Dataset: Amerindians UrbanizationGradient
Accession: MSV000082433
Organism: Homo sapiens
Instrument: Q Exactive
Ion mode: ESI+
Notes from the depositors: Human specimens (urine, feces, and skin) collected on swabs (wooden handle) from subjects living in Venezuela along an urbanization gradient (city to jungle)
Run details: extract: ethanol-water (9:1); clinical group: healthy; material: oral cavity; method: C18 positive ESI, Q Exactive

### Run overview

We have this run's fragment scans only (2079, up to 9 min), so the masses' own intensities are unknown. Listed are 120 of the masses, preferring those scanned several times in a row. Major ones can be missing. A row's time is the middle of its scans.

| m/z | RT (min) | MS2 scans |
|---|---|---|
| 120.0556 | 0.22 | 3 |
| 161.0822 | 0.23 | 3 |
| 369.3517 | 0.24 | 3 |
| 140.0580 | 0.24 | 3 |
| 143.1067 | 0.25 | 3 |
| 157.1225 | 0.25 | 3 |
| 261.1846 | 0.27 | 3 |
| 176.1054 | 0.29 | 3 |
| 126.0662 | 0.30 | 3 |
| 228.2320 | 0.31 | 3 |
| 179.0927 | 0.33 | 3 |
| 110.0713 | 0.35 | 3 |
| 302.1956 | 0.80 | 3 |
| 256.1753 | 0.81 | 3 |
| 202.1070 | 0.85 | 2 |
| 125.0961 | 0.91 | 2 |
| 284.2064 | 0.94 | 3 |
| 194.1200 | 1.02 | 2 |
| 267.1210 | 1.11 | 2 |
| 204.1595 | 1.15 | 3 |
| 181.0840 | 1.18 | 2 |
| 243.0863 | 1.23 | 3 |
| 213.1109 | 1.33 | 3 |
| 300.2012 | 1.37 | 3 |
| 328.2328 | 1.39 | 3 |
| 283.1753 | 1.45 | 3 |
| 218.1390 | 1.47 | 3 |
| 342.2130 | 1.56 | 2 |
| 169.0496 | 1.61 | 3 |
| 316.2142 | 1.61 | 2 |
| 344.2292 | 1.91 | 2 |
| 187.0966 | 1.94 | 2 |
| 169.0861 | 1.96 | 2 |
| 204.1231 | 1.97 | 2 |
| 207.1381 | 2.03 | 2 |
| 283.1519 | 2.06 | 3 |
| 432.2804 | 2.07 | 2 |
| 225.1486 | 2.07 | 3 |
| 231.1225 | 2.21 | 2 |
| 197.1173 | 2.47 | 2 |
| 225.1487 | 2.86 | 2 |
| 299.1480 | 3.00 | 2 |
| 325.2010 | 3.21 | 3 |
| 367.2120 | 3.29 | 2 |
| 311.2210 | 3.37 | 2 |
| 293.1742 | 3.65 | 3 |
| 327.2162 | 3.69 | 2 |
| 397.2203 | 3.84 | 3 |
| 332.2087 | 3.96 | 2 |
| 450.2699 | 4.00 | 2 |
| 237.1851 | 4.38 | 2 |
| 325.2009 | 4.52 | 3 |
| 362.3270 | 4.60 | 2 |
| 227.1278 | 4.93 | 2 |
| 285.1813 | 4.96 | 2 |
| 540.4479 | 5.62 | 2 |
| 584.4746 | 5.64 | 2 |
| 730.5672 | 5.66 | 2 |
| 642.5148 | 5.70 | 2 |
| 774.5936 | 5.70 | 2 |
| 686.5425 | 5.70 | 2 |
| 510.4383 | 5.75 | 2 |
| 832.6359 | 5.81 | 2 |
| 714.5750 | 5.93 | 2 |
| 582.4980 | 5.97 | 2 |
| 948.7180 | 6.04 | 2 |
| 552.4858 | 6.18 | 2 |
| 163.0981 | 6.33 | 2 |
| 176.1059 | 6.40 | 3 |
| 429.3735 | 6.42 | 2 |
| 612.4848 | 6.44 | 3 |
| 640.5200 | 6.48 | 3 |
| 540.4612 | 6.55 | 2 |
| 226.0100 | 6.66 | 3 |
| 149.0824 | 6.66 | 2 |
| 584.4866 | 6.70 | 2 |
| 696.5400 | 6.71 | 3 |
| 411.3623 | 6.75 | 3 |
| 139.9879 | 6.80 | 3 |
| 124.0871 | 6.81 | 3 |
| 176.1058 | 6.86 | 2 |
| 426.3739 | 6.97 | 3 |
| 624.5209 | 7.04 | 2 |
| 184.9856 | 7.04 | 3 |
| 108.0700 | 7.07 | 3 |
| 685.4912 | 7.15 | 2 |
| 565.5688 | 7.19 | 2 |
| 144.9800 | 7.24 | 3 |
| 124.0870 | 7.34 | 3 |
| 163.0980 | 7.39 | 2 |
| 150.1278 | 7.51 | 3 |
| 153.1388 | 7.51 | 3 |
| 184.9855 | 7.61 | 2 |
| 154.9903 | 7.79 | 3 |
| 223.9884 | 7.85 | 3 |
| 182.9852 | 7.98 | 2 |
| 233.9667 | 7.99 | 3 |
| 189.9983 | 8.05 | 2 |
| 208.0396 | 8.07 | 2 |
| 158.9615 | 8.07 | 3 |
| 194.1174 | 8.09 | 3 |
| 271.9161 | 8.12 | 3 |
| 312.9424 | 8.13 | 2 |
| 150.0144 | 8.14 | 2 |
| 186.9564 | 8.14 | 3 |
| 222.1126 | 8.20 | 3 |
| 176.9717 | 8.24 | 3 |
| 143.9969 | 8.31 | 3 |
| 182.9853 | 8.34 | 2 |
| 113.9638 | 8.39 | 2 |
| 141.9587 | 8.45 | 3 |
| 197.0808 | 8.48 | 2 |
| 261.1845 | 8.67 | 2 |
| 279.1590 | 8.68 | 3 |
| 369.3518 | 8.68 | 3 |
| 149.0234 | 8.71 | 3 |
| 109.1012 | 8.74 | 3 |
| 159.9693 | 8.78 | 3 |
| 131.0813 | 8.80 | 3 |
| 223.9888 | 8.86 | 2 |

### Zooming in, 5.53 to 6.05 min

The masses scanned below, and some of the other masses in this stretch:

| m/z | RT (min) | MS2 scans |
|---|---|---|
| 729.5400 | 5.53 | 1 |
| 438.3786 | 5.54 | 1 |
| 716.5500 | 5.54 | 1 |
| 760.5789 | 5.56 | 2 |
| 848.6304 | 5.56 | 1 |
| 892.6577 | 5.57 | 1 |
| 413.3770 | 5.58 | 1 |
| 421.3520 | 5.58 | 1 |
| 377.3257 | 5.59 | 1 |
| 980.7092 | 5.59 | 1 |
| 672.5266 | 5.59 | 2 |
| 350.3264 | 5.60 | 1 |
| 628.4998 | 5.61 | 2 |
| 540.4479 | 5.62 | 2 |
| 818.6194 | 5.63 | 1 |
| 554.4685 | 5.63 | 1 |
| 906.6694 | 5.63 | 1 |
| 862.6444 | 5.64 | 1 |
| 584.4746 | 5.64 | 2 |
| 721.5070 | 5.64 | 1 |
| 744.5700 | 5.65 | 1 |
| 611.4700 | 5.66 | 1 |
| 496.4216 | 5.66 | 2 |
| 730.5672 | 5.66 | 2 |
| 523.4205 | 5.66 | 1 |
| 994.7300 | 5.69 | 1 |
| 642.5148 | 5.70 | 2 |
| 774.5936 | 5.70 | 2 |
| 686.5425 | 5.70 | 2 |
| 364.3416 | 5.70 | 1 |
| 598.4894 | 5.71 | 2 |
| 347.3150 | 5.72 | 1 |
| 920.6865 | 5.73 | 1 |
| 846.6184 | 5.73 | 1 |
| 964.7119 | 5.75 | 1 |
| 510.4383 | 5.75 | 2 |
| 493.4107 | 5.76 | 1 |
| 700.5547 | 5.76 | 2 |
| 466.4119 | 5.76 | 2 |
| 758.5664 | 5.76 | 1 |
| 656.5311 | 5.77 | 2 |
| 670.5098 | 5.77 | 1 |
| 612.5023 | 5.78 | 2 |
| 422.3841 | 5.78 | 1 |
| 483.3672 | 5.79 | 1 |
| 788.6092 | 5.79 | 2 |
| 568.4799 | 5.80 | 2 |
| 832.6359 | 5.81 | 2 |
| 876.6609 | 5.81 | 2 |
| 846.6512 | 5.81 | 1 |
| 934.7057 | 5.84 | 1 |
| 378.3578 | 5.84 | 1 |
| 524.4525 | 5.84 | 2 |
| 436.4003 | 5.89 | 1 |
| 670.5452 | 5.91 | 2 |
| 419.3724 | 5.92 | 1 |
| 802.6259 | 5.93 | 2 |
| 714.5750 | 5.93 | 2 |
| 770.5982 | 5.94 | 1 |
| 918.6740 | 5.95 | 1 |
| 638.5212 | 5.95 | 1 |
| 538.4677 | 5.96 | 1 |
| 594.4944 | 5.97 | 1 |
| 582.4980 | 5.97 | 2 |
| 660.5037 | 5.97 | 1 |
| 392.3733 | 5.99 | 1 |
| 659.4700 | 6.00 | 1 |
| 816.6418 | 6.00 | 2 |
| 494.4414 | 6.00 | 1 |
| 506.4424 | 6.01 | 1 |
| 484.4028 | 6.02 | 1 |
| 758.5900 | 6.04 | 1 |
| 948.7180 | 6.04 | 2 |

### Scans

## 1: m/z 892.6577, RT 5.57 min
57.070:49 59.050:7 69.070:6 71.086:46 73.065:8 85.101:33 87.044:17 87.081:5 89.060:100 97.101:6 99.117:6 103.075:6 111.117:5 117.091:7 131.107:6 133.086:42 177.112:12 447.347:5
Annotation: Likely formula C44H90O16 ([M+NH4]+, ion C44H94NO16+). Likely class: Organooxygen compounds.
Annotated peaks:
- m/z 447.347 C28H47O4+
- m/z 177.112 C8H17O4+
- m/z 133.086 C6H13O3+
- m/z 131.107 C7H15O2+
- m/z 117.091 C6H13O2+
- m/z 111.117 C8H15+
- m/z 103.075 C5H11O2+
- m/z 99.117 C7H15+
- m/z 97.101 C7H13+
- m/z 89.060 C4H9O2+
- m/z 87.081 C5H11O+
- m/z 87.044 C4H7O2+
- m/z 85.101 C6H13+
- m/z 73.065 C4H9O+
- m/z 71.086 C5H11+
- m/z 69.070 C5H9+
- m/z 59.050 C3H7O+
- m/z 57.070 C4H9+

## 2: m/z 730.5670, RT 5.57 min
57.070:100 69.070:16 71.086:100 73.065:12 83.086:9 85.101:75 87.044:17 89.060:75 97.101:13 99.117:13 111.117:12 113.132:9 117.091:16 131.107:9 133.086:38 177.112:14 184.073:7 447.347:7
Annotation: Likely formula C37H76O12 ([M+NH4]+, ion C37H80NO12+). Likely class: Organooxygen compounds.
Candidates for C37H76O12 [M+NH4]+, with the chance of each:
- CCCCCCCCCCCCOCC(C)OCC(C)OCC(C)OCCOCCOCCOCCOCCOCCOCCOCCO (in silico) (0.12)
- CCCCCCCCCCCCCCCOCCOCCOCCOCCOCCOCCOCCOCCOCCOCCOCCO (0.06)
- not listed (0.82)
Annotated peaks:
- m/z 177.112 C8H17O4+
- m/z 133.086 C6H13O3+
- m/z 131.107 C7H15O2+
- m/z 117.091 C6H13O2+
- m/z 113.132 C8H17+
- m/z 111.117 C8H15+
- m/z 99.117 C7H15+
- m/z 97.101 C7H13+
- m/z 89.060 C4H9O2+
- m/z 87.044 C4H7O2+
- m/z 85.101 C6H13+
- m/z 83.086 C6H11+
- m/z 73.065 C4H9O+
- m/z 71.086 C5H11+
- m/z 69.070 C5H9+
- m/z 57.070 C4H9+

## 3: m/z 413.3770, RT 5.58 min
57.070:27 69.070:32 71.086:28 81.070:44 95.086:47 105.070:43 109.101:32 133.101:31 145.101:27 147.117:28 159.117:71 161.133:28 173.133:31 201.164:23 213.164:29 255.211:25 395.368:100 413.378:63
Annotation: The ion is C29H49O+. Likely class: Steroids and steroid derivatives.
Annotated peaks:
- m/z 413.378 C29H49O+ (precursor)
- m/z 395.368 C29H47+ (loss of H2O)
- m/z 255.211 C19H27+
- m/z 213.164 C16H21+
- m/z 201.164 C15H21+
- m/z 173.133 C13H17+
- m/z 161.133 C12H17+
- m/z 159.117 C12H15+
- m/z 147.117 C11H15+
- m/z 145.101 C11H13+
- m/z 133.101 C10H13+
- m/z 109.101 C8H13+
- m/z 105.070 C8H9+
- m/z 95.086 C7H11+
- m/z 81.070 C6H9+
- m/z 71.086 C5H11+
- m/z 69.070 C5H9+
- m/z 57.070 C4H9+

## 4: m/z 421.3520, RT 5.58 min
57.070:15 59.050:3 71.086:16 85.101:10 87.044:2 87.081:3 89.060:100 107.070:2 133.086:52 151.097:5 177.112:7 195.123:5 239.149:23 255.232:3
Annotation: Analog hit: Laureth-5 | CCCCCCCCCCCCOCCOCCOCCOCCOCCO | [M+H]+ | delta +14.0157 | +CH2. That gives C23H48O6 ([M+H]+). Most simply one more CH2 (methylated form or homolog), position undetermined.
Annotated peaks:
- m/z 239.149 C10H23O6+
- m/z 195.123 C8H19O5+
- m/z 151.097 C6H15O4+
- m/z 87.081 C5H11O+
- m/z 87.044 C4H7O2+
- m/z 85.101 C6H13+
- m/z 71.086 C5H11+
- m/z 59.050 C3H7O+
- m/z 57.070 C4H9+

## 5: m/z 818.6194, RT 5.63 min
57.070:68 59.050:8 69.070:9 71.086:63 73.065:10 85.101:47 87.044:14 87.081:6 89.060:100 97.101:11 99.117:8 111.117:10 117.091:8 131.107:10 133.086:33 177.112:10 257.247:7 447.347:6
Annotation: Likely formula C41H84O14 ([M+NH4]+, ion C41H88NO14+).
Candidates for C41H84O14 [M+NH4]+, with the chance of each:
- CCCCCCCCCCCCCCCOCCOCCOCCOCCOCCOCCOCCOCCOCCOCCOCCOCCOCCO (0.51)
- not listed (0.49)
Annotated peaks:
- m/z 447.347 C28H47O4+
- m/z 257.247 C16H33O2+
- m/z 177.112 C8H17O4+
- m/z 133.086 C6H13O3+
- m/z 131.107 C7H15O2+
- m/z 117.091 C6H13O2+
- m/z 111.117 C8H15+
- m/z 99.117 C7H15+
- m/z 97.101 C7H13+
- m/z 89.060 C4H9O2+
- m/z 87.081 C5H11O+
- m/z 87.044 C4H7O2+
- m/z 85.101 C6H13+
- m/z 73.065 C4H9O+
- m/z 71.086 C5H11+
- m/z 69.070 C5H9+
- m/z 59.050 C3H7O+
- m/z 57.070 C4H9+

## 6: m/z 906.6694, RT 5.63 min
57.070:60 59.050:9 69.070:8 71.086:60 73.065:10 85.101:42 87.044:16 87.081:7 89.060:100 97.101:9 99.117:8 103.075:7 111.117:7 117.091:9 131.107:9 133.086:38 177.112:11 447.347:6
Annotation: Likely formula C45H92O16 ([M+NH4]+, ion C45H96NO16+). Likely class: Organooxygen compounds.
Annotated peaks:
- m/z 447.347 C28H47O4+
- m/z 177.112 C8H17O4+
- m/z 133.086 C6H13O3+
- m/z 131.107 C7H15O2+
- m/z 117.091 C6H13O2+
- m/z 111.117 C8H15+
- m/z 103.075 C5H11O2+
- m/z 99.117 C7H15+
- m/z 97.101 C7H13+
- m/z 89.060 C4H9O2+
- m/z 87.081 C5H11O+
- m/z 87.044 C4H7O2+
- m/z 85.101 C6H13+
- m/z 73.065 C4H9O+
- m/z 71.086 C5H11+
- m/z 69.070 C5H9+
- m/z 59.050 C3H7O+
- m/z 57.070 C4H9+

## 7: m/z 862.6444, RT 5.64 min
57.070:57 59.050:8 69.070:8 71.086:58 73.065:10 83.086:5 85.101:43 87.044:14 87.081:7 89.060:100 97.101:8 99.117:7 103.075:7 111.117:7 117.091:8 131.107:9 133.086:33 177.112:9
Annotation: Likely formula C43H88O15 ([M+NH4]+, ion C43H92NO15+). Likely class: Organooxygen compounds.
Annotated peaks:
- m/z 177.112 C8H17O4+
- m/z 133.086 C6H13O3+
- m/z 131.107 C7H15O2+
- m/z 117.091 C6H13O2+
- m/z 111.117 C8H15+
- m/z 103.075 C5H11O2+
- m/z 99.117 C7H15+
- m/z 97.101 C7H13+
- m/z 89.060 C4H9O2+
- m/z 87.081 C5H11O+
- m/z 87.044 C4H7O2+
- m/z 85.101 C6H13+
- m/z 83.086 C6H11+
- m/z 73.065 C4H9O+
- m/z 71.086 C5H11+
- m/z 69.070 C5H9+
- m/z 59.050 C3H7O+
- m/z 57.070 C4H9+

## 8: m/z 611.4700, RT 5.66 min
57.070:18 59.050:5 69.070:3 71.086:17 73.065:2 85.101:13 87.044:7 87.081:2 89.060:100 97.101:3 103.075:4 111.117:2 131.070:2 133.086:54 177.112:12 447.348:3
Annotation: [M+H]+ of C32H66O10; a weak lead is CCCCCCCCCCCCCCOCCOCCOCCOCCOCCOCCOCCOCCOCCO or something close to it. Likely class: Organooxygen compounds.
Annotated peaks:
- m/z 177.112 C8H17O4+
- m/z 133.086 C6H13O3+
- m/z 89.060 C4H9O2+
- m/z 87.044 C4H7O2+
- m/z 85.101 C6H13+
- m/z 71.086 C5H11+
- m/z 59.050 C3H7O+
- m/z 57.070 C4H9+

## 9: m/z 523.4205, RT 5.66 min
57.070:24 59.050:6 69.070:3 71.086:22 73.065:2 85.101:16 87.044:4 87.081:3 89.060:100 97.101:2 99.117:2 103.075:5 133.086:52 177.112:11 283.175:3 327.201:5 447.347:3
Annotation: Likely formula C28H58O8 ([M+H]+, ion C28H59O8+). Likely class: Organooxygen compounds.
Candidates for C28H58O8 [M+H]+, with the chance of each:
- CCCCCCCCCCCCCCOCCOCCOCCOCCOCCOCCOCCO (0.48)
- CCCCCCCCCCCC(C)COCCOCCOCCOCCOCCOCCOCCO (in silico) (0.03)
- not listed (0.49)
Annotated peaks:
- m/z 327.201 C14H31O8+
- m/z 103.075 C5H11O2+
- m/z 87.044 C4H7O2+
- m/z 85.101 C6H13+
- m/z 71.086 C5H11+
- m/z 59.050 C3H7O+
- m/z 57.070 C4H9+

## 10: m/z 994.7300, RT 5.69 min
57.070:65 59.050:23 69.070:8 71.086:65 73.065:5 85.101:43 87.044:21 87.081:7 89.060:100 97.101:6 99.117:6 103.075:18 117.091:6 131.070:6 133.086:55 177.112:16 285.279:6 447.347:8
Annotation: Likely formula C49H100O18 ([M+NH4]+, ion C49H104NO18+).
Candidates for C49H100O18 [M+NH4]+, with the chance of each:
- CCCCCCCCCCCCCCCOCCOCCOCCOCCOCCOCCOCCOCCOCCOCCOCCOCCOCCOCCOCCOCCOCCO (0.44)
- not listed (0.56)
Annotated peaks:
- m/z 447.347 C28H47O4+
- m/z 285.279 C18H37O2+
- m/z 177.112 C8H17O4+
- m/z 133.086 C6H13O3+
- m/z 131.070 C6H11O3+
- m/z 117.091 C6H13O2+
- m/z 103.075 C5H11O2+
- m/z 99.117 C7H15+
- m/z 97.101 C7H13+
- m/z 89.060 C4H9O2+
- m/z 87.081 C5H11O+
- m/z 87.044 C4H7O2+
- m/z 85.101 C6H13+
- m/z 73.065 C4H9O+
- m/z 71.086 C5H11+
- m/z 69.070 C5H9+
- m/z 59.050 C3H7O+
- m/z 57.070 C4H9+

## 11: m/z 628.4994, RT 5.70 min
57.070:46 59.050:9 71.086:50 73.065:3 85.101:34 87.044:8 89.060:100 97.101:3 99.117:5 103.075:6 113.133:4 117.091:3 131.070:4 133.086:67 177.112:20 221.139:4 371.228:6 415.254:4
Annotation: Appears at about the same time as scan 8, and the two masses fit one molecule, C32H66O10, as [M+H]+ there and [M+NH4]+ here. The ion is then C32H70NO10+.
Annotated peaks:
- m/z 415.254 C18H39O10+
- m/z 221.139 C10H21O5+
- m/z 177.112 C8H17O4+
- m/z 133.086 C6H13O3+
- m/z 131.070 C6H11O3+
- m/z 117.091 C6H13O2+
- m/z 113.133 C8H17+
- m/z 99.117 C7H15+
- m/z 97.101 C7H13+
- m/z 89.060 C4H9O2+
- m/z 87.044 C4H7O2+
- m/z 85.101 C6H13+
- m/z 73.065 C4H9O+
- m/z 71.086 C5H11+
- m/z 57.070 C4H9+

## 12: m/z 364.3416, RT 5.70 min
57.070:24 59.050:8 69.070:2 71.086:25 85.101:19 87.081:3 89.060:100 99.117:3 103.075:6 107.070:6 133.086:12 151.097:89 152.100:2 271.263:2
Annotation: [M+NH4]+ of C20H42O4; a weak lead is 2-[2-(2-tetradecoxyethoxy)ethoxy]ethanol, CCCCCCCCCCCCCCOCCOCCOCCO or something close to it. Likely class: Organooxygen compounds.
Annotated peaks:
- m/z 151.097 C6H15O4+
- m/z 107.070 C4H11O3+
- m/z 103.075 C5H11O2+
- m/z 85.101 C6H13+
- m/z 71.086 C5H11+
- m/z 59.050 C3H7O+
- m/z 57.070 C4H9+

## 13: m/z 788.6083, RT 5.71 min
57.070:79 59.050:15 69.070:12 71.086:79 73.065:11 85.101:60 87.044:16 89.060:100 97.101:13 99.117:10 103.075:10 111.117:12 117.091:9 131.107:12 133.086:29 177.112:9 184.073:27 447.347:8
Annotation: Likely formula C40H82O13 ([M+NH4]+, ion C40H86NO13+). Likely class: Organooxygen compounds.
Candidates for C40H82O13 [M+NH4]+, with the chance of each:
- CCCCCCCCCCCCOCC(C)OCC(C)OCC(C)OCC(C)OCCOCCOCCOCCOCCOCCOCCOCCO (in silico) (0.17)
- CCCCCCCCCCCCCCCCOCCOCCOCCOCCOCCOCCOCCOCCOCCOCCOCCOCCO (0.03)
- not listed (0.80)
Annotated peaks:
- m/z 177.112 C8H17O4+
- m/z 133.086 C6H13O3+
- m/z 131.107 C7H15O2+
- m/z 117.091 C6H13O2+
- m/z 111.117 C8H15+
- m/z 103.075 C5H11O2+
- m/z 99.117 C7H15+
- m/z 97.101 C7H13+
- m/z 89.060 C4H9O2+
- m/z 87.044 C4H7O2+
- m/z 85.101 C6H13+
- m/z 73.065 C4H9O+
- m/z 71.086 C5H11+
- m/z 69.070 C5H9+
- m/z 59.050 C3H7O+
- m/z 57.070 C4H9+

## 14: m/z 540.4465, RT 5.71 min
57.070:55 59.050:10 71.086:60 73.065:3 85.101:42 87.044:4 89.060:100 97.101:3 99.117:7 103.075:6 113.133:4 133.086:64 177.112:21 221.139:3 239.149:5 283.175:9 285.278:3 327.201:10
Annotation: Comes out with scan 9, and the two masses fit one molecule, C28H58O8, as [M+H]+ there and [M+NH4]+ here. That would make the ion C28H62NO8+.
Candidates for C28H58O8 [M+NH4]+, with the chance of each:
- CCCCCCCCCCCCCCOCCOCCOCCOCCOCCOCCOCCO (0.48)
- not listed (0.52)
Annotated peaks:
- m/z 327.201 C14H31O8+
- m/z 283.175 C12H27O7+
- m/z 239.149 C10H23O6+
- m/z 113.133 C8H17+
- m/z 103.075 C5H11O2+
- m/z 99.117 C7H15+
- m/z 87.044 C4H7O2+
- m/z 85.101 C6H13+
- m/z 71.086 C5H11+
- m/z 59.050 C3H7O+
- m/z 57.070 C4H9+

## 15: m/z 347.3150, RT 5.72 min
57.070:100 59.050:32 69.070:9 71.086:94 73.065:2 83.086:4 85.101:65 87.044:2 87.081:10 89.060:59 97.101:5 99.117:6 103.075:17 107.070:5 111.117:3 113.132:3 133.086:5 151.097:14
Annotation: Comes out with scan 12, and together they fit one molecule, C20H42O4, as [M+NH4]+ there and [M+H]+ here. The ion is then C20H43O4+.
Annotated peaks:
- m/z 151.097 C6H15O4+
- m/z 107.070 C4H11O3+
- m/z 103.075 C5H11O2+
- m/z 99.117 C7H15+
- m/z 97.101 C7H13+
- m/z 87.081 C5H11O+
- m/z 85.101 C6H13+
- m/z 83.086 C6H11+
- m/z 71.086 C5H11+
- m/z 69.070 C5H9+
- m/z 59.050 C3H7O+
- m/z 57.070 C4H9+

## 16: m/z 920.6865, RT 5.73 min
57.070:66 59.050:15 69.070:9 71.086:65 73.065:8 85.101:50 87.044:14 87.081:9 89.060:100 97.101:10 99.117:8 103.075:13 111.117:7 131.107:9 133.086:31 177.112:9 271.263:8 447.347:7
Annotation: Likely formula C46H94O16 ([M+NH4]+, ion C46H98NO16+). Likely class: Organooxygen compounds.
Annotated peaks:
- m/z 447.347 C28H47O4+
- m/z 271.263 C17H35O2+
- m/z 177.112 C8H17O4+
- m/z 133.086 C6H13O3+
- m/z 131.107 C7H15O2+
- m/z 111.117 C8H15+
- m/z 103.075 C5H11O2+
- m/z 99.117 C7H15+
- m/z 97.101 C7H13+
- m/z 89.060 C4H9O2+
- m/z 87.081 C5H11O+
- m/z 87.044 C4H7O2+
- m/z 85.101 C6H13+
- m/z 73.065 C4H9O+
- m/z 71.086 C5H11+
- m/z 69.070 C5H9+
- m/z 59.050 C3H7O+
- m/z 57.070 C4H9+

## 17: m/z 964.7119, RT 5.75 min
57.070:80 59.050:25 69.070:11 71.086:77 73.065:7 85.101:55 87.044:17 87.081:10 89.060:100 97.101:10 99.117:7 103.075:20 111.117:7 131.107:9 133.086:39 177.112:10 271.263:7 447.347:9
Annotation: Likely formula C48H98O17 ([M+NH4]+, ion C48H102NO17+).
Annotated peaks:
- m/z 447.347 C28H47O4+
- m/z 271.263 C17H35O2+
- m/z 177.112 C8H17O4+
- m/z 133.086 C6H13O3+
- m/z 131.107 C7H15O2+
- m/z 111.117 C8H15+
- m/z 103.075 C5H11O2+
- m/z 99.117 C7H15+
- m/z 97.101 C7H13+
- m/z 89.060 C4H9O2+
- m/z 87.081 C5H11O+
- m/z 87.044 C4H7O2+
- m/z 85.101 C6H13+
- m/z 73.065 C4H9O+
- m/z 71.086 C5H11+
- m/z 69.070 C5H9+
- m/z 59.050 C3H7O+
- m/z 57.070 C4H9+

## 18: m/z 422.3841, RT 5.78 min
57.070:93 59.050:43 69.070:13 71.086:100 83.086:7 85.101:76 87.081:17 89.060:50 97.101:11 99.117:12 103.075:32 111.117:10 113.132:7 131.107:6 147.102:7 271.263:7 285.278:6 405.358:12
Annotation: Likely formula C23H48O5 ([M+NH4]+, ion C23H52NO5+). Likely class: Organooxygen compounds.
Annotated peaks:
- m/z 405.358 C23H49O5+ (loss of NH3)
- m/z 147.102 C7H15O3+
- m/z 131.107 C7H15O2+
- m/z 113.132 C8H17+
- m/z 111.117 C8H15+
- m/z 103.075 C5H11O2+
- m/z 99.117 C7H15+
- m/z 97.101 C7H13+
- m/z 87.081 C5H11O+
- m/z 85.101 C6H13+
- m/z 83.086 C6H11+
- m/z 71.086 C5H11+
- m/z 69.070 C5H9+
- m/z 59.050 C3H7O+
- m/z 57.070 C4H9+

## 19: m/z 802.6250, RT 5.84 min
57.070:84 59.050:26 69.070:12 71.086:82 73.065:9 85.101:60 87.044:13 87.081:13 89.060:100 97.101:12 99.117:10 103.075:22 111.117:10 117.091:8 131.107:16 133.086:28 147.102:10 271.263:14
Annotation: Likely formula C41H84O13 ([M+NH4]+, ion C41H88NO13+).
Candidates for C41H84O13 [M+NH4]+, with the chance of each:
- CCCCCCCCCCCCOCC(C)OCC(C)OCC(C)OCC(C)OCC(C)OCCOCCOCCOCCOCCOCCOCCO (in silico) (0.14)
- not listed (0.86)
Annotated peaks:
- m/z 271.263 C17H35O2+
- m/z 147.102 C7H15O3+
- m/z 133.086 C6H13O3+
- m/z 131.107 C7H15O2+
- m/z 117.091 C6H13O2+
- m/z 111.117 C8H15+
- m/z 103.075 C5H11O2+
- m/z 99.117 C7H15+
- m/z 97.101 C7H13+
- m/z 89.060 C4H9O2+
- m/z 87.081 C5H11O+
- m/z 87.044 C4H7O2+
- m/z 85.101 C6H13+
- m/z 73.065 C4H9O+
- m/z 71.086 C5H11+
- m/z 69.070 C5H9+
- m/z 59.050 C3H7O+
- m/z 57.070 C4H9+

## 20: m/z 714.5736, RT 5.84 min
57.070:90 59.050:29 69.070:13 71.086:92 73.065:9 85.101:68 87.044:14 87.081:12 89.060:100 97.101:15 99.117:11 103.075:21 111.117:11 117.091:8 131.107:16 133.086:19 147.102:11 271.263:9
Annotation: Likely formula C37H76O11 ([M+NH4]+, ion C37H80NO11+). Likely class: Organooxygen compounds.
Annotated peaks:
- m/z 271.263 C17H35O2+
- m/z 147.102 C7H15O3+
- m/z 131.107 C7H15O2+
- m/z 117.091 C6H13O2+
- m/z 111.117 C8H15+
- m/z 103.075 C5H11O2+
- m/z 99.117 C7H15+
- m/z 97.101 C7H13+
- m/z 87.081 C5H11O+
- m/z 87.044 C4H7O2+
- m/z 85.101 C6H13+
- m/z 73.065 C4H9O+
- m/z 71.086 C5H11+
- m/z 69.070 C5H9+
- m/z 59.050 C3H7O+
- m/z 57.070 C4H9+

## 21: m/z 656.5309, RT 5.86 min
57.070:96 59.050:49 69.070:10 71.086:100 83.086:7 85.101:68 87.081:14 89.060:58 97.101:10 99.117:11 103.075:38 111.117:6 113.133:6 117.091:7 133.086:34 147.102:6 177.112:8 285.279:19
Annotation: Likely formula C34H70O10 ([M+NH4]+, ion C34H74NO10+).
Candidates for C34H70O10 [M+NH4]+, with the chance of each:
- CCCCCCCCCCCCOCC(C)OCC(C)OCC(C)OCC(C)OCCOCCOCCOCCOCCO (0.26)
- CCCCCCCCCCCCCOCC(C)OCC(C)OCC(C)OCCOCCOCCOCCOCCOCCO (0.06)
- not listed (0.68)
Annotated peaks:
- m/z 285.279 C18H37O2+
- m/z 147.102 C7H15O3+
- m/z 117.091 C6H13O2+
- m/z 113.133 C8H17+
- m/z 111.117 C8H15+
- m/z 103.075 C5H11O2+
- m/z 99.117 C7H15+
- m/z 97.101 C7H13+
- m/z 87.081 C5H11O+
- m/z 85.101 C6H13+
- m/z 83.086 C6H11+
- m/z 71.086 C5H11+
- m/z 69.070 C5H9+
- m/z 59.050 C3H7O+
- m/z 57.070 C4H9+

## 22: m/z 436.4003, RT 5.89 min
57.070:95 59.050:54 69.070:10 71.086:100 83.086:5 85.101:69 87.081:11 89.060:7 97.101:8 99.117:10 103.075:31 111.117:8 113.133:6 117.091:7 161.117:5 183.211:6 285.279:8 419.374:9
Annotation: [M+NH4]+ of C24H50O5; a weak lead is CCCCCCCCCCCCOCC(C)OCC(C)OCC(C)OCC(C)O or something close to it. Likely class: Organooxygen compounds.
Annotated peaks:
- m/z 419.374 C24H51O5+ (loss of NH3)
- m/z 183.211 C13H27+
- m/z 161.117 C8H17O3+
- m/z 117.091 C6H13O2+
- m/z 113.133 C8H17+
- m/z 111.117 C8H15+
- m/z 103.075 C5H11O2+
- m/z 99.117 C7H15+
- m/z 97.101 C7H13+
- m/z 87.081 C5H11O+
- m/z 85.101 C6H13+
- m/z 83.086 C6H11+
- m/z 71.086 C5H11+
- m/z 69.070 C5H9+
- m/z 59.050 C3H7O+
- m/z 57.070 C4H9+

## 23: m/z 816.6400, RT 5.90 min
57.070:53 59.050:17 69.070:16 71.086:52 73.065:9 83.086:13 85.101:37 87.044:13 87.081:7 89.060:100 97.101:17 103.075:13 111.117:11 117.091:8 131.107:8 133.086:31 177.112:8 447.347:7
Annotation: Likely formula C42H86O13 ([M+NH4]+, ion C42H90NO13+). Likely class: Organooxygen compounds.
Candidates for C42H86O13 [M+NH4]+, with the chance of each:
- CCCCCCCCCCCCCCCCCCOCCOCCOCCOCCOCCOCCOCCOCCOCCOCCOCCOCCO (0.49)
- not listed (0.51)
Annotated peaks:
- m/z 447.347 C28H47O4+
- m/z 177.112 C8H17O4+
- m/z 133.086 C6H13O3+
- m/z 131.107 C7H15O2+
- m/z 117.091 C6H13O2+
- m/z 111.117 C8H15+
- m/z 103.075 C5H11O2+
- m/z 97.101 C7H13+
- m/z 89.060 C4H9O2+
- m/z 87.081 C5H11O+
- m/z 87.044 C4H7O2+
- m/z 85.101 C6H13+
- m/z 83.086 C6H11+
- m/z 73.065 C4H9O+
- m/z 71.086 C5H11+
- m/z 69.070 C5H9+
- m/z 59.050 C3H7O+
- m/z 57.070 C4H9+

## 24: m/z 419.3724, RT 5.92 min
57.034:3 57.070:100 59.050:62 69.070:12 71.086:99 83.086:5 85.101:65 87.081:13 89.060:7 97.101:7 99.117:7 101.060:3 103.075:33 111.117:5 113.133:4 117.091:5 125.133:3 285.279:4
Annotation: Comes out with scan 22, and together they fit one molecule, C24H50O5, as [M+NH4]+ there and [M+H]+ here. That would make the ion C24H51O5+.
Candidates for C24H50O5 [M+H]+, with the chance of each:
- CCCCCCCCCCCCOCC(C)OCC(C)OCC(C)OCC(C)O (0.09)
- CCCCCCCCCCCCCOCC(C)OCC(C)OCC(C)OCCO (in silico) (0.03)
- not listed (0.88)
Annotated peaks:
- m/z 285.279 C18H37O2+
- m/z 117.091 C6H13O2+
- m/z 113.133 C8H17+
- m/z 111.117 C8H15+
- m/z 103.075 C5H11O2+
- m/z 99.117 C7H15+
- m/z 97.101 C7H13+
- m/z 87.081 C5H11O+
- m/z 85.101 C6H13+
- m/z 83.086 C6H11+
- m/z 71.086 C5H11+
- m/z 69.070 C5H9+
- m/z 59.050 C3H7O+
- m/z 57.070 C4H9+

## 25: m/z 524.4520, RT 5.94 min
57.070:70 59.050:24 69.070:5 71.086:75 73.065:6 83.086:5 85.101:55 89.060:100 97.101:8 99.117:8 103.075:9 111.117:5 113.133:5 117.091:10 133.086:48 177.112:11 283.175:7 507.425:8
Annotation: Likely formula C28H58O7 ([M+NH4]+, ion C28H62NO7+). Likely class: Organooxygen compounds.
Candidates for C28H58O7 [M+NH4]+, with the chance of each:
- CCCCCCCCCCCCCCCCOCCOCCOCCOCCOCCOCCO (0.49)
- not listed (0.51)
Annotated peaks:
- m/z 507.425 C28H59O7+ (loss of NH3)
- m/z 283.175 C12H27O7+
- m/z 117.091 C6H13O2+
- m/z 113.133 C8H17+
- m/z 111.117 C8H15+
- m/z 103.075 C5H11O2+
- m/z 99.117 C7H15+
- m/z 97.101 C7H13+
- m/z 85.101 C6H13+
- m/z 83.086 C6H11+
- m/z 73.065 C4H9O+
- m/z 71.086 C5H11+
- m/z 69.070 C5H9+
- m/z 59.050 C3H7O+
- m/z 57.070 C4H9+

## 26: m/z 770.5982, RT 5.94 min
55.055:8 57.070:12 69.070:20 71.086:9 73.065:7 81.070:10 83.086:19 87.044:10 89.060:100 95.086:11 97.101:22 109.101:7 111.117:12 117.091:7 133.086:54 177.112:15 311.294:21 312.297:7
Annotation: Likely formula C40H80O12 ([M+NH4]+, ion C40H84NO12+). Likely class: Organooxygen compounds.
Candidates for C40H80O12 [M+NH4]+, with the chance of each:
- CCCCCCCCC=CCCCCCCCCOCCOCCOCCOCCOCCOCCOCCOCCOCCOCCOCCO (in silico) (0.20)
- not listed (0.80)
Annotated peaks:
- m/z 311.294 C20H39O2+
- m/z 177.112 C8H17O4+
- m/z 133.086 C6H13O3+
- m/z 117.091 C6H13O2+
- m/z 111.117 C8H15+
- m/z 109.101 C8H13+
- m/z 97.101 C7H13+
- m/z 95.086 C7H11+
- m/z 89.060 C4H9O2+
- m/z 87.044 C4H7O2+
- m/z 83.086 C6H11+
- m/z 81.070 C6H9+
- m/z 73.065 C4H9O+
- m/z 71.086 C5H11+
- m/z 69.070 C5H9+
- m/z 57.070 C4H9+
- m/z 55.055 C4H7+

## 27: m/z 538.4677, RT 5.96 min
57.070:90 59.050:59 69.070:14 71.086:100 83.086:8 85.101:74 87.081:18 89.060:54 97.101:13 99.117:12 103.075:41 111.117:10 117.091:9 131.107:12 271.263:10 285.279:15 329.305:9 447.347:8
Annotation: Likely formula C29H60O7 ([M+NH4]+, ion C29H64NO7+). Likely class: Organooxygen compounds.
Candidates for C29H60O7 [M+NH4]+, with the chance of each:
- CCCCCCCCCCCCCOCC(C)OCC(C)OCC(C)OCC(C)OCCOCCO (0.25)
- CCCCCCCCCCCCCCOCC(C)OCC(C)OCC(C)OCCOCCOCCO (0.04)
- CCCCCCCCCCCCCCCOCC(C)OCC(C)OCCOCCOCCOCCO (0.03)
- not listed (0.68)
Annotated peaks:
- m/z 285.279 C18H37O2+
- m/z 271.263 C17H35O2+
- m/z 131.107 C7H15O2+
- m/z 117.091 C6H13O2+
- m/z 111.117 C8H15+
- m/z 103.075 C5H11O2+
- m/z 99.117 C7H15+
- m/z 97.101 C7H13+
- m/z 87.081 C5H11O+
- m/z 85.101 C6H13+
- m/z 83.086 C6H11+
- m/z 71.086 C5H11+
- m/z 69.070 C5H9+
- m/z 59.050 C3H7O+
- m/z 57.070 C4H9+

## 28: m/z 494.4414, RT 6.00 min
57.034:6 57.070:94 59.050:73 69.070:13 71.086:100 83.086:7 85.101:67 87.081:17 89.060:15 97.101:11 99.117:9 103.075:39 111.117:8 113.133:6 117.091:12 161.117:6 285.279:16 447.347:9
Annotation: Likely formula C27H56O6 ([M+NH4]+, ion C27H60NO6+). Likely class: Organooxygen compounds.
Candidates for C27H56O6 [M+NH4]+, with the chance of each:
- CCCCCCCCCCCCOCC(C)OCC(C)OCC(C)OCC(C)OCC(C)O (in silico) (0.19)
- CCCCCCCCCCCCOC(C)COC(C)COC(C)COC(C)COC(C)CO (0.12)
- not listed (0.69)
Annotated peaks:
- m/z 161.117 C8H17O3+
- m/z 117.091 C6H13O2+
- m/z 113.133 C8H17+
- m/z 111.117 C8H15+
- m/z 103.075 C5H11O2+
- m/z 99.117 C7H15+
- m/z 97.101 C7H13+
- m/z 87.081 C5H11O+
- m/z 85.101 C6H13+
- m/z 83.086 C6H11+
- m/z 71.086 C5H11+
- m/z 69.070 C5H9+
- m/z 59.050 C3H7O+
- m/z 57.070 C4H9+
- m/z 57.034 C3H5O+

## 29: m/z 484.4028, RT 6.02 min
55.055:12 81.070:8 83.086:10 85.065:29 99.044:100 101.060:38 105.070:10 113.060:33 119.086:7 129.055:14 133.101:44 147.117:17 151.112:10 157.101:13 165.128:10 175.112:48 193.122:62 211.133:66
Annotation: Likely formula C28H50O5 ([M+NH4]+, ion C28H54NO5+).
Annotated peaks:
- m/z 211.133 C12H19O3+
- m/z 193.122 C12H17O2+
- m/z 175.112 C12H15O+
- m/z 165.128 C11H17O+
- m/z 157.101 C12H13+
- m/z 151.112 C10H15O+
- m/z 147.117 C11H15+
- m/z 133.101 C10H13+
- m/z 129.055 C6H9O3+
- m/z 119.086 C9H11+
- m/z 113.060 C6H9O2+
- m/z 105.070 C8H9+
- m/z 101.060 C5H9O2+
- m/z 99.044 C5H7O2+
- m/z 85.065 C5H9O+
- m/z 83.086 C6H11+
- m/z 81.070 C6H9+
- m/z 55.055 C4H7+

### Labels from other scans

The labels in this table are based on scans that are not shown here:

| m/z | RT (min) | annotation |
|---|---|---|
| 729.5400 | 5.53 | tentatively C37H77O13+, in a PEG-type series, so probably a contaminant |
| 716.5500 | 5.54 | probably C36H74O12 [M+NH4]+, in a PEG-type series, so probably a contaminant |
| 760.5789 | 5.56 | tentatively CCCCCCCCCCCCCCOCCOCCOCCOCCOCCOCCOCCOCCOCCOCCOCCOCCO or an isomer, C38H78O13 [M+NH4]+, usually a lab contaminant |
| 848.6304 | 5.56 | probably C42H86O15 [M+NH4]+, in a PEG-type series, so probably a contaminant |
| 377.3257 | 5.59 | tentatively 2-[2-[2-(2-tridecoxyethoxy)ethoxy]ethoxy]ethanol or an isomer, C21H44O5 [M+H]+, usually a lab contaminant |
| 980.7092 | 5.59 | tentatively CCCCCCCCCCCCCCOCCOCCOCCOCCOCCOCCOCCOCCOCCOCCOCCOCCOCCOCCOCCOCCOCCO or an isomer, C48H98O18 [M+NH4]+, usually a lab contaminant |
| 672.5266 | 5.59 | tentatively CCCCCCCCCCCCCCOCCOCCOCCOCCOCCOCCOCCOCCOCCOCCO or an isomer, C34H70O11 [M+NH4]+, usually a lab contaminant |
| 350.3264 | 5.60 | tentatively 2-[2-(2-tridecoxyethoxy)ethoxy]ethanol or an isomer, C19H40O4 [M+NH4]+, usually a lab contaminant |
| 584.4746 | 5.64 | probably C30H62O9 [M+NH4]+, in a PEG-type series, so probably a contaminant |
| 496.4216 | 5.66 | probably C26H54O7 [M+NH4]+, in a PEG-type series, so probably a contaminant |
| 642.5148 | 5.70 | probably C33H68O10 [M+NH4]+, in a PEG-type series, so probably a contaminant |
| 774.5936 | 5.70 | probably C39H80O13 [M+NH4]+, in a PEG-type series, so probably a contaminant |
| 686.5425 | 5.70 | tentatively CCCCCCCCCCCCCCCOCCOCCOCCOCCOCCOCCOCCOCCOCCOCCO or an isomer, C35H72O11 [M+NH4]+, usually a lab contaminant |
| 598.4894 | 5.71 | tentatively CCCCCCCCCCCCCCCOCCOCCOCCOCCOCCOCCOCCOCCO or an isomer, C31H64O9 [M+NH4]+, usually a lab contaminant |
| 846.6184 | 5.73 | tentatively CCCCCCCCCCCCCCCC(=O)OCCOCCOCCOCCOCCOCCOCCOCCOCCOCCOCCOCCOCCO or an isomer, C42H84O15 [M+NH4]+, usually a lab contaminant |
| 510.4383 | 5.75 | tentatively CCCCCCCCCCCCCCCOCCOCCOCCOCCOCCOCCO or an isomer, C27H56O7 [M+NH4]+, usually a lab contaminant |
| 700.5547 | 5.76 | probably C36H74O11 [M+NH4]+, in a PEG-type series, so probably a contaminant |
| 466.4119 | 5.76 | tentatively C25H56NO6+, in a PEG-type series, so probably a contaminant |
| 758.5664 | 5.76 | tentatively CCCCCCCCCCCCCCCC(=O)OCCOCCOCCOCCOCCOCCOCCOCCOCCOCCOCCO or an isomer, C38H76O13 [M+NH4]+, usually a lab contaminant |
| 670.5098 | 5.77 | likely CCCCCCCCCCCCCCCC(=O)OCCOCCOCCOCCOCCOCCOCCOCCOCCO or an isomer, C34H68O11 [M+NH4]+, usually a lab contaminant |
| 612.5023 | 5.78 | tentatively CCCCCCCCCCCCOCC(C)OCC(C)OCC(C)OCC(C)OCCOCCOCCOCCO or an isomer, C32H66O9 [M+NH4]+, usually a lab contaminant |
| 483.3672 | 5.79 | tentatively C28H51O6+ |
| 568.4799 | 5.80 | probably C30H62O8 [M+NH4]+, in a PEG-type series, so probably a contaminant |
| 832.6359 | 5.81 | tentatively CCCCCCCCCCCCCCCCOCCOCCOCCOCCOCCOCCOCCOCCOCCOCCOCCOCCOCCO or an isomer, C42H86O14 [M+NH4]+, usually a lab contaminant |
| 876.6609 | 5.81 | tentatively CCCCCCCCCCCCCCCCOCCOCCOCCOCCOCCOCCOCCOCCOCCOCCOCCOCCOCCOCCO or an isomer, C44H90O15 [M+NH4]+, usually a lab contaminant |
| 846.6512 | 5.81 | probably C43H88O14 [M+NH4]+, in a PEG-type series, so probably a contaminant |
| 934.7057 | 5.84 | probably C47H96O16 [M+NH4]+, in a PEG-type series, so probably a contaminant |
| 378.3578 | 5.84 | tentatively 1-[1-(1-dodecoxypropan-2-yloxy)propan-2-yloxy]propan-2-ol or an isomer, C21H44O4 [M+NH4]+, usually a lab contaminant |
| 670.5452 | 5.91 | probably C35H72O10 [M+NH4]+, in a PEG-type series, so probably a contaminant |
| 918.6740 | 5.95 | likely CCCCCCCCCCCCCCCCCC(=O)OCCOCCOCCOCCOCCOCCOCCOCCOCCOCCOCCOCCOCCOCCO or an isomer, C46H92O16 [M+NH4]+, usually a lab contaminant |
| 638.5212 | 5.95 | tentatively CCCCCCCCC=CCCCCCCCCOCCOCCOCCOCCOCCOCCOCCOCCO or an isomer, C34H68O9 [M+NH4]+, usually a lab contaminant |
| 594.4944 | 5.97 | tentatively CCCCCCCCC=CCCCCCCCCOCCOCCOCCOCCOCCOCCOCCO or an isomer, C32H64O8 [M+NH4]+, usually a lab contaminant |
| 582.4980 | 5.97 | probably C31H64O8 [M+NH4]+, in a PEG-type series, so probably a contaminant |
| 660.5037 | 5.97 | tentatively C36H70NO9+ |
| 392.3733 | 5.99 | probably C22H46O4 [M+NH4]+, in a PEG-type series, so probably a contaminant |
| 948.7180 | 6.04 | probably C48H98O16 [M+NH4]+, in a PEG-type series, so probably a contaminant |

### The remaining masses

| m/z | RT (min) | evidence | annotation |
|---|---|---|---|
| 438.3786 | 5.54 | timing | probably [M+NH4]+ of the molecule that gives 421.3520 (C23H48O6), in a PEG-type series, so probably a contaminant |
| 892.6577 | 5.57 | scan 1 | probably C44H90O16 [M+NH4]+, in a PEG-type series, so probably a contaminant |
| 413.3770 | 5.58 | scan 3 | C29H49O+ |
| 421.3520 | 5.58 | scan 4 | probably C23H48O6 [M+H]+, in a PEG-type series, so probably a contaminant |
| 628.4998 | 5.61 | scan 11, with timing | probably [M+NH4]+ of the molecule that gives 611.4700 (tentatively CCCCCCCCCCCCCCOCCOCCOCCOCCOCCOCCOCCOCCOCCO or an isomer), usually a lab contaminant |
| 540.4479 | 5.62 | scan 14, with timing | probably [M+NH4]+ of the molecule that gives 523.4205 (C28H58O8), in a PEG-type series, so probably a contaminant |
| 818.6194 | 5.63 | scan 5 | probably C41H84O14 [M+NH4]+, in a PEG-type series, so probably a contaminant |
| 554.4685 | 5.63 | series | likely an ethoxylated polymer, one of a series with steps of C2H4O |
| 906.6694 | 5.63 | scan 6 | probably C45H92O16 [M+NH4]+, in a PEG-type series, so probably a contaminant |
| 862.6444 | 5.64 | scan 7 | probably C43H88O15 [M+NH4]+, in a PEG-type series, so probably a contaminant |
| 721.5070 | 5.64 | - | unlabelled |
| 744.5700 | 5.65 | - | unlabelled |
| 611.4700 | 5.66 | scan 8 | tentatively CCCCCCCCCCCCCCOCCOCCOCCOCCOCCOCCOCCOCCOCCO or an isomer, C32H66O10 [M+H]+, usually a lab contaminant |
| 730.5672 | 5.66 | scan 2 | probably C37H76O12 [M+NH4]+, in a PEG-type series, so probably a contaminant |
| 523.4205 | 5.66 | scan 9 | probably C28H58O8 [M+H]+, in a PEG-type series, so probably a contaminant |
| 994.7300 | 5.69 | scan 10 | probably C49H100O18 [M+NH4]+, in a PEG-type series, so probably a contaminant |
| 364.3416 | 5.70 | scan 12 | tentatively 2-[2-(2-tetradecoxyethoxy)ethoxy]ethanol or an isomer, C20H42O4 [M+NH4]+, usually a lab contaminant |
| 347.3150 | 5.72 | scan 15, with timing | probably [M+H]+ of the molecule that gives 364.3416 (tentatively 2-[2-(2-tetradecoxyethoxy)ethoxy]ethanol or an isomer), usually a lab contaminant |
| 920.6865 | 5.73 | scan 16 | probably C46H94O16 [M+NH4]+, in a PEG-type series, so probably a contaminant |
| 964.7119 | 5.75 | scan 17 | probably C48H98O17 [M+NH4]+, in a PEG-type series, so probably a contaminant |
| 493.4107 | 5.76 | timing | probably [M+H]+ of the molecule that gives 510.4383 (tentatively CCCCCCCCCCCCCCCOCCOCCOCCOCCOCCOCCO or an isomer), usually a lab contaminant |
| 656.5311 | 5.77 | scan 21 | probably C34H70O10 [M+NH4]+, in a PEG-type series, so probably a contaminant |
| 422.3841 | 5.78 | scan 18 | probably C23H48O5 [M+NH4]+, in a PEG-type series, so probably a contaminant |
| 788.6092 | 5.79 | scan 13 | probably C40H82O13 [M+NH4]+, in a PEG-type series, so probably a contaminant |
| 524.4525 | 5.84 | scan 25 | probably C28H58O7 [M+NH4]+, in a PEG-type series, so probably a contaminant |
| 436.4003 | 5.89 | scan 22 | tentatively CCCCCCCCCCCCOCC(C)OCC(C)OCC(C)OCC(C)O or an isomer, C24H50O5 [M+NH4]+, usually a lab contaminant |
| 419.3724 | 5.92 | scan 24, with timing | probably [M+H]+ of the molecule that gives 436.4003 (tentatively CCCCCCCCCCCCOCC(C)OCC(C)OCC(C)OCC(C)O or an isomer), usually a lab contaminant |
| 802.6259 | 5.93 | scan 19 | probably C41H84O13 [M+NH4]+, in a PEG-type series, so probably a contaminant |
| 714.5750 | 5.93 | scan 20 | probably C37H76O11 [M+NH4]+, in a PEG-type series, so probably a contaminant |
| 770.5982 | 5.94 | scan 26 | probably C40H80O12 [M+NH4]+, in a PEG-type series, so probably a contaminant |
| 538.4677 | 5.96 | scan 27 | probably C29H60O7 [M+NH4]+, in a PEG-type series, so probably a contaminant |
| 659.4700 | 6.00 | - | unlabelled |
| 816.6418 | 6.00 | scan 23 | probably C42H86O13 [M+NH4]+, in a PEG-type series, so probably a contaminant |
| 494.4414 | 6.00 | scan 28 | probably C27H56O6 [M+NH4]+, in a PEG-type series, so probably a contaminant |
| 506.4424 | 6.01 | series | likely an ethoxylated polymer, one of a series with steps of C2H4O |
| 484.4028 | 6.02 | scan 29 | probably C28H50O5 [M+NH4]+ |
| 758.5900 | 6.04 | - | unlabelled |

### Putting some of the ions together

- At 5.58 min, 2 masses probably come from one molecule, C23H48O6, in a PEG-type series, so probably a contaminant: 421.3520 [M+H]+ and 438.3786 [M+NH4]+.
- At 5.66 min, 2 masses probably come from one molecule, tentatively CCCCCCCCCCCCCCOCCOCCOCCOCCOCCOCCOCCOCCOCCO or an isomer (C32H66O10), usually a lab contaminant: 611.4700 [M+H]+ and 628.4998 [M+NH4]+.
- At 5.66 min, 2 masses probably come from one molecule, C28H58O8, in a PEG-type series, so probably a contaminant: 523.4205 [M+H]+ and 540.4479 [M+NH4]+.
- At 5.70 min, 2 masses probably come from one molecule, tentatively 2-[2-(2-tetradecoxyethoxy)ethoxy]ethanol or an isomer (C20H42O4), usually a lab contaminant: 364.3416 [M+NH4]+ and 347.3150 [M+H]+.
- At 5.75 min, 2 masses probably come from one molecule, tentatively CCCCCCCCCCCCCCCOCCOCCOCCOCCOCCOCCO or an isomer (C27H56O7), usually a lab contaminant: 510.4383 [M+NH4]+ and 493.4107 [M+H]+.
- At 5.89 min, 2 masses probably come from one molecule, tentatively CCCCCCCCCCCCOCC(C)OCC(C)OCC(C)OCC(C)O or an isomer (C24H50O5), usually a lab contaminant: 436.4003 [M+NH4]+ and 419.3724 [M+H]+.